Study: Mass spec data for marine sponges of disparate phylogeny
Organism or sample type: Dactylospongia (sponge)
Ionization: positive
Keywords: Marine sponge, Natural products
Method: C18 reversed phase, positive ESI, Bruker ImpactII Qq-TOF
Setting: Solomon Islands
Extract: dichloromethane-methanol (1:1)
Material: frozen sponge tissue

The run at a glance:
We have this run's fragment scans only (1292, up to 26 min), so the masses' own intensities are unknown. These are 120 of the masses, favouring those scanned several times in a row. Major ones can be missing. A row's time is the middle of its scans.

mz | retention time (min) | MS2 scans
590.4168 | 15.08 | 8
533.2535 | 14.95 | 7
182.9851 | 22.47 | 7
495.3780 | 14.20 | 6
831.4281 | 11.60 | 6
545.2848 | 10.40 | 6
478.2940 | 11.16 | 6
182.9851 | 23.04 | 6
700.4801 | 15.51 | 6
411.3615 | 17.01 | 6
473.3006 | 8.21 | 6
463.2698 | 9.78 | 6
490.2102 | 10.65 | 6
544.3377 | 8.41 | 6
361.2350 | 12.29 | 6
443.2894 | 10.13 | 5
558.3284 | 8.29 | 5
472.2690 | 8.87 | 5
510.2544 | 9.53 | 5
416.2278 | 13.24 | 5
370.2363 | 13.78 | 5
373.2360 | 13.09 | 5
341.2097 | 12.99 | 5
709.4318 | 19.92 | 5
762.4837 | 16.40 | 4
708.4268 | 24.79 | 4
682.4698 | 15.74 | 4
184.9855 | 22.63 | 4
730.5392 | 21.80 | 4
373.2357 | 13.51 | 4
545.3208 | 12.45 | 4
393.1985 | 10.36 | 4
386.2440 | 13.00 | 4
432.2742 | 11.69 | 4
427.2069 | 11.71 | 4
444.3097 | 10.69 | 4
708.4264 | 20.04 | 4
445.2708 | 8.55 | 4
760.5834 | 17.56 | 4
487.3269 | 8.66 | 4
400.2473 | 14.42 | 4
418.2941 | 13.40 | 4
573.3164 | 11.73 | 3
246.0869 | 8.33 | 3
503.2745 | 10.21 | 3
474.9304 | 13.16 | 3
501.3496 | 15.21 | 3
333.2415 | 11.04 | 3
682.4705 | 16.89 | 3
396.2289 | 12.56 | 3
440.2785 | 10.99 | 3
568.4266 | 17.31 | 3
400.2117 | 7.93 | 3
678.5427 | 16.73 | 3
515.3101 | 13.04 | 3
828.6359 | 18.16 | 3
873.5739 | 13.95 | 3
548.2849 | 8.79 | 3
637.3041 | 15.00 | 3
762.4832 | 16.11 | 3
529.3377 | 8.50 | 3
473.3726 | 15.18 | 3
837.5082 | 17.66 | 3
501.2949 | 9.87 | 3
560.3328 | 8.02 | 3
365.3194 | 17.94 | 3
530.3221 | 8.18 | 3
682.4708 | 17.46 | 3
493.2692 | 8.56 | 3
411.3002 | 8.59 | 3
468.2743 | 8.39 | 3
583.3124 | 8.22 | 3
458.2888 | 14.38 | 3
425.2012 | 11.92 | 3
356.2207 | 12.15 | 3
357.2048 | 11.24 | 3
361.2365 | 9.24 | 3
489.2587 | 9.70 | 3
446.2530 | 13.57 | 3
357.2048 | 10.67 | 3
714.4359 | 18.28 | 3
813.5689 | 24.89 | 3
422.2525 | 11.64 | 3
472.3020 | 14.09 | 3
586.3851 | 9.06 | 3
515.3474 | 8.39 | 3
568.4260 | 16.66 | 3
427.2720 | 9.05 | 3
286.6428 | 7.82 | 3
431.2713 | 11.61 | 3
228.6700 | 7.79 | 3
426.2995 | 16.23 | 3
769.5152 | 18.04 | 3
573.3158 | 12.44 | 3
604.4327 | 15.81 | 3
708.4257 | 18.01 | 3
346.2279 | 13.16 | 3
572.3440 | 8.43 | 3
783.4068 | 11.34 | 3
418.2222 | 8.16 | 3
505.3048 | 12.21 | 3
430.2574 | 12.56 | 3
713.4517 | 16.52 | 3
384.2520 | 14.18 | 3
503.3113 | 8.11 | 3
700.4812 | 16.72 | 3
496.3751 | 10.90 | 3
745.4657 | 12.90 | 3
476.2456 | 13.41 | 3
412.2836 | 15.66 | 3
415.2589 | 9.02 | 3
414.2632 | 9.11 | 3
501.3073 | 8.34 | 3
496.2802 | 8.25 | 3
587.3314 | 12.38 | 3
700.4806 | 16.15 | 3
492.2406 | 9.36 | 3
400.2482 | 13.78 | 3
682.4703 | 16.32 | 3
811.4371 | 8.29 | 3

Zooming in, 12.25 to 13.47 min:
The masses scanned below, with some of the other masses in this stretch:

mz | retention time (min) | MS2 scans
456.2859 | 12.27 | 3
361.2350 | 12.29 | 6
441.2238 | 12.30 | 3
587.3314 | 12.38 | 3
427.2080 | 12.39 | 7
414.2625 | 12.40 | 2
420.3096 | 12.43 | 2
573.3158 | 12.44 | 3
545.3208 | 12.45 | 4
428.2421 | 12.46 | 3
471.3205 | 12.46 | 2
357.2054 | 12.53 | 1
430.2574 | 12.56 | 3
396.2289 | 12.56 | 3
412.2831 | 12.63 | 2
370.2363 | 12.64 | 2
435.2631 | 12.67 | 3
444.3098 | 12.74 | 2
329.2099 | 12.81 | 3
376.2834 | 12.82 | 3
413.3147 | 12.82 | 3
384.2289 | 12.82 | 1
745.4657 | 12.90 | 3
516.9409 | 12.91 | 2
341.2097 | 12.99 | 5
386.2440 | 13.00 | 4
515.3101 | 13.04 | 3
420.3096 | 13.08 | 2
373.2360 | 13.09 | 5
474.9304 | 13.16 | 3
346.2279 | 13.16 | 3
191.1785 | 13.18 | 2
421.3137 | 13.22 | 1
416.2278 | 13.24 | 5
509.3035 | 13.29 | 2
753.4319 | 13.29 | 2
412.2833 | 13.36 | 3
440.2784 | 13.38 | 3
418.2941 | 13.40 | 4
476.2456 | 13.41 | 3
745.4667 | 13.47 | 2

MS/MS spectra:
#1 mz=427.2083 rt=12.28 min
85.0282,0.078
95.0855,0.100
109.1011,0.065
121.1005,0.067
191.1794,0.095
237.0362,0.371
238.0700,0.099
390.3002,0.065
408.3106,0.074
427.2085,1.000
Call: Ion formula probably C23H32NaO6+. This ion alone may not settle the call.
Peaks: 427.2085 precursor; 237.0362 C9H10NaO6+; 109.1011 C8H13+; 95.0855 C7H11+; 85.0282 C4H5O2+

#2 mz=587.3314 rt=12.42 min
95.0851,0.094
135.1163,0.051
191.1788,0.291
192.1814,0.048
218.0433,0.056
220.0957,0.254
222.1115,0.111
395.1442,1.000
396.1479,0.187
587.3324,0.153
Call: Low-mass fragments fit 95.0851 C7H11+.

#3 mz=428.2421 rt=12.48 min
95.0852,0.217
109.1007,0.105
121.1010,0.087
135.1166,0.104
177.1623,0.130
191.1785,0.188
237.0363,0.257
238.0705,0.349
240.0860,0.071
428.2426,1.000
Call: Low-mass fragments fit 109.1007 C8H13+, 95.0852 C7H11+.

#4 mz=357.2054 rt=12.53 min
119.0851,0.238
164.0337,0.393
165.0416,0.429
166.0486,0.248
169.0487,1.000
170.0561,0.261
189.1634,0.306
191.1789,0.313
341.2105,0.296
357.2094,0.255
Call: Likely formula C22H28O4 ([M+H]+, ion C22H29O4+).
Structure candidates for C22H28O4 [M+H]+, most likely first: C=C1CCCC23OC4=C(CC2(C)C(C)CCC13C)C(=O)C(OC)=CC4=O: 0.19; C=C1CCCC2C1(C)CCC1(C)OC3=C(CC21C)C(=O)C(OC)=CC3=O: 0.08; Neodactyloquinone, C=C1CCCC2C1(C)CCC1(C)CC3=C(OC21C)C(=O)C=C(OC)C3=O: 0.07; COC1=CC(=O)C2=C(CC3(C)C(C)CCC45CC4(C)CCCC35O2)C1=O: 0.06; not listed: 0.60
Peaks: 357.2094 precursor; 189.1634 C14H21+; 169.0487 C8H9O4+; 119.0851 C9H11+

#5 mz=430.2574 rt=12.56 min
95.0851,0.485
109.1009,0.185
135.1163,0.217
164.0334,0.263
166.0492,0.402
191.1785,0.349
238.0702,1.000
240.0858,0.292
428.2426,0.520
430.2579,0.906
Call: Likely formula C25H35NO5 ([M+H]+, ion C25H36NO5+).
Structure candidates for C25H35NO5 [M+H]+, most likely first: CC1=CCCC2C1(C)CCC(C)C2(C)CC1=C(O)C(=O)C=C(NCC(C)C(=O)O)C1=O (in silico): 0.12; not listed: 0.88
Peaks: 430.2579 precursor; 240.0858 C11H14NO5+; 238.0702 C11H12NO5+; 166.0492 C8H8NO3+; 164.0334 C8H6NO3+; 109.1009 C8H13+; 95.0851 C7H11+

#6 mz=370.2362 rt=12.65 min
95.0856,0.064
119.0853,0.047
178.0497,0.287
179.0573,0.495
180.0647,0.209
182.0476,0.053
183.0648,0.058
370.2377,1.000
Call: Likely formula C23H31NO3 ([M+H]+, ion C23H32NO3+). Likely class: Benzoxazoles.
Peaks: 370.2377 precursor; 180.0647 C9H10NO3+; 178.0497 C9H8NO3+; 119.0853 C9H11+; 95.0856 C7H11+

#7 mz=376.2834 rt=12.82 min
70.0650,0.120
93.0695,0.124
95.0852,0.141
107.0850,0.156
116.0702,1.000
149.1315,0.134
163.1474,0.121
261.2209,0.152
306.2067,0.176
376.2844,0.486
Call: Likely formula C23H37NO3 ([M+H]+, ion C23H38NO3+).
Peaks: 376.2844 precursor; 306.2067 C18H28NO3+; 261.2209 C18H29O+; 163.1474 C12H19+; 149.1315 C11H17+; 116.0702 C5H10NO2+; 107.0850 C8H11+; 95.0852 C7H11+; 93.0695 C7H9+; 70.0650 C4H8N+

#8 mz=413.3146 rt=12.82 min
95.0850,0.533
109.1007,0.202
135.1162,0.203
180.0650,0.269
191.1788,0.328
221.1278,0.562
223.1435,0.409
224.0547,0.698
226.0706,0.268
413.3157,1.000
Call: Ion formula probably C26H41N2O2+.
Peaks: 413.3157 precursor; 223.1435 C12H19N2O2+; 221.1278 C12H17N2O2+; 109.1007 C8H13+; 95.0850 C7H11+

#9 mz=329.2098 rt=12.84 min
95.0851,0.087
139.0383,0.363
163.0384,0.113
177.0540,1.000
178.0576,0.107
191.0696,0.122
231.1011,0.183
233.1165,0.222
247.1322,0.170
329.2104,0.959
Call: The ion is C21H29O3+.
Peaks: 329.2104 precursor; 247.1322 C15H19O3+; 233.1165 C14H17O3+; 231.1011 C14H15O3+; 191.0696 C11H11O3+; 177.0540 C10H9O3+; 163.0384 C9H7O3+; 139.0383 C7H7O3+; 95.0851 C7H11+

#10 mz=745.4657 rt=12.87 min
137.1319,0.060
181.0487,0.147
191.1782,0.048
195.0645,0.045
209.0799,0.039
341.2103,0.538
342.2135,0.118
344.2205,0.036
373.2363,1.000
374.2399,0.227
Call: The ion is C46H65O8+.
Peaks: 373.2363 C23H33O4+; 341.2103 C22H29O3+; 195.0645 C10H11O4+; 181.0487 C9H9O4+; 137.1319 C10H17+

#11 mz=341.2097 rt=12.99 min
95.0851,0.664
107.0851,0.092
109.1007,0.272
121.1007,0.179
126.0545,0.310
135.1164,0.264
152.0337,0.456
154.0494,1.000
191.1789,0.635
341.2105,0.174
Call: Ion formula probably C22H29O3+.
Peaks: 341.2105 precursor; 109.1007 C8H13+; 107.0851 C8H11+; 95.0851 C7H11+

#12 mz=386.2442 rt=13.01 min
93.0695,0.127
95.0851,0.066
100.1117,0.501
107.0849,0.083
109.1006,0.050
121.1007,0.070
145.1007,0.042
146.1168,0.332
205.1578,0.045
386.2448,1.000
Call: Tentative formulas, best first: C22H32N3O3+ 0.24; C20H37NO4P+ 0.14. Low-mass fragments fit 145.1007 C11H13+, 100.1117 C6H14N+, 95.0851 C7H11+, 93.0695 C7H9+.

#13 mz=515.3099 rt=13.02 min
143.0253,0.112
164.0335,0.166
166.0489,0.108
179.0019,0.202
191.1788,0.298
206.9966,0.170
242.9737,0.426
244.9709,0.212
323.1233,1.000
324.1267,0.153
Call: Unassigned.

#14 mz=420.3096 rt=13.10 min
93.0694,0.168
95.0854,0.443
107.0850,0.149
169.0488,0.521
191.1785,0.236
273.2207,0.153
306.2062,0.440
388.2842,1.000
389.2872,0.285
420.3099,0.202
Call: Likely formula C25H41NO4 ([M+H]+, ion C25H42NO4+).
Peaks: 420.3099 precursor; 388.2842 C24H38NO3+; 306.2062 C18H28NO3+; 273.2207 C19H29O+; 169.0488 C8H9O4+; 107.0850 C8H11+; 95.0854 C7H11+; 93.0694 C7H9+

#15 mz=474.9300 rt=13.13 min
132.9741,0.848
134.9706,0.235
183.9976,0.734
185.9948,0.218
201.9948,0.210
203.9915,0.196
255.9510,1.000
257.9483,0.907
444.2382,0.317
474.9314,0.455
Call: Unassigned.

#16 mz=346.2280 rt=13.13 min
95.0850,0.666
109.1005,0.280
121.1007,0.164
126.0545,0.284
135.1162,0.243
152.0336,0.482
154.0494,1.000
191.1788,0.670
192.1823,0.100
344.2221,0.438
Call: Low-mass fragments fit 95.0850 C7H11+.

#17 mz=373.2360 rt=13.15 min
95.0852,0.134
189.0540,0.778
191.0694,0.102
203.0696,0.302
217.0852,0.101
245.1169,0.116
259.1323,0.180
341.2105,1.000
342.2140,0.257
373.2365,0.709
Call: Tentative formulas, best first: C23H33O4+ 0.56. If C23H33O4+: assigned product ions: 341.2105 C22H29O3+, 259.1323 C16H19O3+, 245.1169 C15H17O3+, 217.0852 C13H13O3+, 203.0696 C12H11O3+, 191.0694 C11H11O3+, 189.0540 C11H9O3+, 95.0852 C7H11+. Precursor loses CH4O to 341.2105.

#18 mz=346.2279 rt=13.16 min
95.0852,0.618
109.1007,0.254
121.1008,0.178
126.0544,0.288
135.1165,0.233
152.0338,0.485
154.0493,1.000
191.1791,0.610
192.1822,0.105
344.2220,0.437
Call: Low-mass fragments fit 109.1007 C8H13+, 95.0852 C7H11+.

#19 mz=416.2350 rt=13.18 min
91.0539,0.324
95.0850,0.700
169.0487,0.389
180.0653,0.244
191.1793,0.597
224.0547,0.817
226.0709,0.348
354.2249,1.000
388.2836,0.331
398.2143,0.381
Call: Low-mass fragments fit 95.0850 C7H11+, 91.0539 C7H7+. Commonly read as 91.0539 (benzyl or tropylium), though other structures fit.

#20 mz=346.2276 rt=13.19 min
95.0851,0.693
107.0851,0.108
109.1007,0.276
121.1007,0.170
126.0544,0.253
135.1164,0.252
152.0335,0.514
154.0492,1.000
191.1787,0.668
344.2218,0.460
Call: Low-mass fragments fit 109.1007 C8H13+, 107.0851 C8H11+, 95.0851 C7H11+.

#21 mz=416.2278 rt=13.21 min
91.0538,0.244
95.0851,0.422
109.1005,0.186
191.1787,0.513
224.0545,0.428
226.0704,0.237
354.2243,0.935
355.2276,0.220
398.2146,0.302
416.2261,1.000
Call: Likely formula C24H33NO3S ([M+H]+, ion C24H34NO3S+). A better scan would help confirm this.
Peaks: 416.2261 precursor; 398.2146 C24H32NO2S+; 354.2243 C23H32NS+; 109.1005 C8H13+; 95.0851 C7H11+; 91.0538 C7H7+

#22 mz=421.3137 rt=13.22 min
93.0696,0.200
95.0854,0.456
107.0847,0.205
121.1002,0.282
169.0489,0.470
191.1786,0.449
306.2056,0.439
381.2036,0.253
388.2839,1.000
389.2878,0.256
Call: Low-mass fragments fit 95.0854 C7H11+, 93.0696 C7H9+.

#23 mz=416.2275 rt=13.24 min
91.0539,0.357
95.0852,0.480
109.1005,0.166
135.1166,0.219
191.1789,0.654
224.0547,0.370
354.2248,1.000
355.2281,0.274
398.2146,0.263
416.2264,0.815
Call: Likely formula C24H33NO3S ([M+H]+, ion C24H34NO3S+). A better scan would help confirm this.
Peaks: 416.2264 precursor; 398.2146 C24H32NO2S+; 354.2248 C23H32NS+; 109.1005 C8H13+; 95.0852 C7H11+; 91.0539 C7H7+

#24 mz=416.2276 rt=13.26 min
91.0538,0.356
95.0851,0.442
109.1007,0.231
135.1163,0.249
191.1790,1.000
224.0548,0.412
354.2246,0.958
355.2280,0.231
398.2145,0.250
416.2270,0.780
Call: Likely formula C24H33NO3S ([M+H]+, ion C24H34NO3S+). A better scan would help confirm this.
Peaks: 416.2270 precursor; 398.2145 C24H32NO2S+; 354.2246 C23H32NS+; 109.1007 C8H13+; 95.0851 C7H11+; 91.0538 C7H7+

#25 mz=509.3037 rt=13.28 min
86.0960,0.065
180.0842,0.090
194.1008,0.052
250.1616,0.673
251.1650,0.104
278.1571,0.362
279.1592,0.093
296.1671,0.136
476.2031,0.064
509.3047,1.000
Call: Tentative formulas, best first: C27H45N2O5S+ 0.21. Low-mass fragments fit 86.0960 C5H12N+.

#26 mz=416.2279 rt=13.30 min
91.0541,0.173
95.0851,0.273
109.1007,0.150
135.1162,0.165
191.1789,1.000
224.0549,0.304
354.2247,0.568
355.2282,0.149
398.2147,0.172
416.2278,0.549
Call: Ion formula probably C24H34NO3S+. A better scan would help confirm this.
Peaks: 416.2278 precursor; 398.2147 C24H32NO2S+; 354.2247 C23H32NS+; 109.1007 C8H13+; 95.0851 C7H11+; 91.0541 C7H7+

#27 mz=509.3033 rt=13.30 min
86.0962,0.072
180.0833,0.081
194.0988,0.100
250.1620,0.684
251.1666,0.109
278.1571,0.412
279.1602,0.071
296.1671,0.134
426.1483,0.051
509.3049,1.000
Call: Tentative formulas, best first: C27H45N2O5S+ 0.23. Low-mass fragments fit 86.0962 C5H12N+.

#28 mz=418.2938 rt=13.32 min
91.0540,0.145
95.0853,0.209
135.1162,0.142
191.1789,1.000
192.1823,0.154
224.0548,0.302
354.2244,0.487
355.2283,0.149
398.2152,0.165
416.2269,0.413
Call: Ion formula probably C25H40NO4+.
Peaks: 95.0853 C7H11+; 91.0540 C7H7+

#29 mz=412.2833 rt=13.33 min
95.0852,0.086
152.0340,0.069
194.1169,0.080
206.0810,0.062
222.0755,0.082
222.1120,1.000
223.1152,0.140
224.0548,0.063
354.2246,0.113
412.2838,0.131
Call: Likely formula C26H37NO3 ([M+H]+, ion C26H38NO3+).
Peaks: 412.2838 precursor; 222.1120 C12H16NO3+; 206.0810 C11H12NO3+; 194.1169 C11H16NO2+; 152.0340 C7H6NO3+; 95.0852 C7H11+

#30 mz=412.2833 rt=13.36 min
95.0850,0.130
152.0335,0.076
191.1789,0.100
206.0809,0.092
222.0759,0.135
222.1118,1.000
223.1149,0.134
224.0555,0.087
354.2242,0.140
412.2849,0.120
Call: Likely formula C26H37NO3 ([M+H]+, ion C26H38NO3+).
Peaks: 412.2849 precursor; 222.1118 C12H16NO3+; 206.0809 C11H12NO3+; 152.0335 C7H6NO3+; 95.0850 C7H11+

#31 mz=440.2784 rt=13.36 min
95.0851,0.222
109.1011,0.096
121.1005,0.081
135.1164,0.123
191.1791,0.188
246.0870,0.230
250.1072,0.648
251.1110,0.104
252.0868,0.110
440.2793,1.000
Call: Ion formula probably C25H39NNaO4+. This ion alone may not settle the call.
Peaks: 250.1072 C13H16NO4+; 109.1011 C8H13+; 95.0851 C7H11+

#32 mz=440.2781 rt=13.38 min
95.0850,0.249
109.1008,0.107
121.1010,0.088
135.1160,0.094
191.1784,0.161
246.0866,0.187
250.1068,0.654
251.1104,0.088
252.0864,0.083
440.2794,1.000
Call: Ion formula probably C25H39NNaO4+. This ion alone may not settle the call.
Peaks: 250.1068 C13H16NO4+; 109.1008 C8H13+; 95.0850 C7H11+

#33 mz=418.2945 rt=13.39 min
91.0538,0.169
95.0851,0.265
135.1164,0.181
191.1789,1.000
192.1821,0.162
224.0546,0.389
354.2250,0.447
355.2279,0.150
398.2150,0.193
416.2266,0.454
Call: Ion formula probably C25H40NO4+.
Peaks: 95.0851 C7H11+; 91.0538 C7H7+

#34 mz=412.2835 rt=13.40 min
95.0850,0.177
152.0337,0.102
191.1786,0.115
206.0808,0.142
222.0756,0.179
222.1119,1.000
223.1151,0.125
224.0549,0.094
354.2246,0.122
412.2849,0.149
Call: Likely formula C26H37NO3 ([M+H]+, ion C26H38NO3+).
Peaks: 412.2849 precursor; 222.1119 C12H16NO3+; 206.0808 C11H12NO3+; 152.0337 C7H6NO3+; 95.0850 C7H11+

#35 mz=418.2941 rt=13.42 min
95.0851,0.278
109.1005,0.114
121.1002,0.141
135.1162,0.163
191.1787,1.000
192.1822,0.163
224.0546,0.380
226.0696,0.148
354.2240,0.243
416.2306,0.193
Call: Ion formula probably C25H40NO4+.
Peaks: 109.1005 C8H13+; 95.0851 C7H11+

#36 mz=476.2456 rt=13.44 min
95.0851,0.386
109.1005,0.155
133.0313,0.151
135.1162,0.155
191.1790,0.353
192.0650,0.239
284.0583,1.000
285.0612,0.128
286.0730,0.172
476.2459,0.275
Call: Likely formula C26H37NO5S ([M+H]+, ion C26H38NO5S+).
Structure candidates for C26H37NO5S [M+H]+, most likely first: CSCCC(NC1=CC(=O)C(O)=C(CC2(C)C(C)CCC3(C)C(C)=CCCC32)C1=O)C(=O)O (in silico): 0.23; not listed: 0.77
Peaks: 476.2459 precursor; 284.0583 C12H14NO5S+; 192.0650 C10H10NO3+; 133.0313 C5H9O2S+; 109.1005 C8H13+; 95.0851 C7H11+

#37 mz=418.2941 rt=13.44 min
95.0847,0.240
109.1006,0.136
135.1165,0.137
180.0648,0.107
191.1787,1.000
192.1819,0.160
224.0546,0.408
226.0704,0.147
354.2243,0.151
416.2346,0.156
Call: Ion formula probably C25H40NO4+.
Peaks: 180.0648 C9H10NO3+; 109.1006 C8H13+; 95.0847 C7H11+

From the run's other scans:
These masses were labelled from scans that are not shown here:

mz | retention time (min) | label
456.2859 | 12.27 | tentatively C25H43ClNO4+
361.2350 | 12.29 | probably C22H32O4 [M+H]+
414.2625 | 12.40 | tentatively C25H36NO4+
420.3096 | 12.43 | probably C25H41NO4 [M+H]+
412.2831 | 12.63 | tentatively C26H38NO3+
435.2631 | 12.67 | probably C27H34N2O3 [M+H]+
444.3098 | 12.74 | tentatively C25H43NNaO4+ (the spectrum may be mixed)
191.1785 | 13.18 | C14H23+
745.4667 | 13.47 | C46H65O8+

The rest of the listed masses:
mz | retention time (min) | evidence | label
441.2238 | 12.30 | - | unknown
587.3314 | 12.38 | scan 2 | unknown
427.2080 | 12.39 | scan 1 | tentatively C23H32NaO6+
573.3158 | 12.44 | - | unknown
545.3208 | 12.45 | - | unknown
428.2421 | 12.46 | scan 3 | unknown
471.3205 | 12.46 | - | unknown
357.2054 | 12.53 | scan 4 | probably C22H28O4 [M+H]+
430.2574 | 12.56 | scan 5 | probably C25H35NO5 [M+H]+
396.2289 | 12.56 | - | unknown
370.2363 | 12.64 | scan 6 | probably C23H31NO3 [M+H]+
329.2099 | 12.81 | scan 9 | C21H29O3+
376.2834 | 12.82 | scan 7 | probably C23H37NO3 [M+H]+
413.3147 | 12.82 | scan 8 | tentatively C26H41N2O2+
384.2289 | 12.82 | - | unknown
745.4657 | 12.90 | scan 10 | C46H65O8+
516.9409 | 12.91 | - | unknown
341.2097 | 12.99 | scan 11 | tentatively C22H29O3+
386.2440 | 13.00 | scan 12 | unknown
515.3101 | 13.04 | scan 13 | unknown
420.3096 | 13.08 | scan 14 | probably C25H41NO4 [M+H]+
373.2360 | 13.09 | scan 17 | unknown
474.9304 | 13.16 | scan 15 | unknown
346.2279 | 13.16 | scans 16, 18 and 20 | unknown
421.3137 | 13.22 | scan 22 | unknown
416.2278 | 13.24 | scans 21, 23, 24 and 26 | probably C24H33NO3S [M+H]+
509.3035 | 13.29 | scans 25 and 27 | unknown
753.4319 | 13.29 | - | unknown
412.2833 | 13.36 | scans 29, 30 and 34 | probably C26H37NO3 [M+H]+
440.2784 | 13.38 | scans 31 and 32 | tentatively C25H39NNaO4+
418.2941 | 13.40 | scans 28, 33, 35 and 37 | tentatively C25H40NO4+
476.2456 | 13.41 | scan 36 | probably C26H37NO5S [M+H]+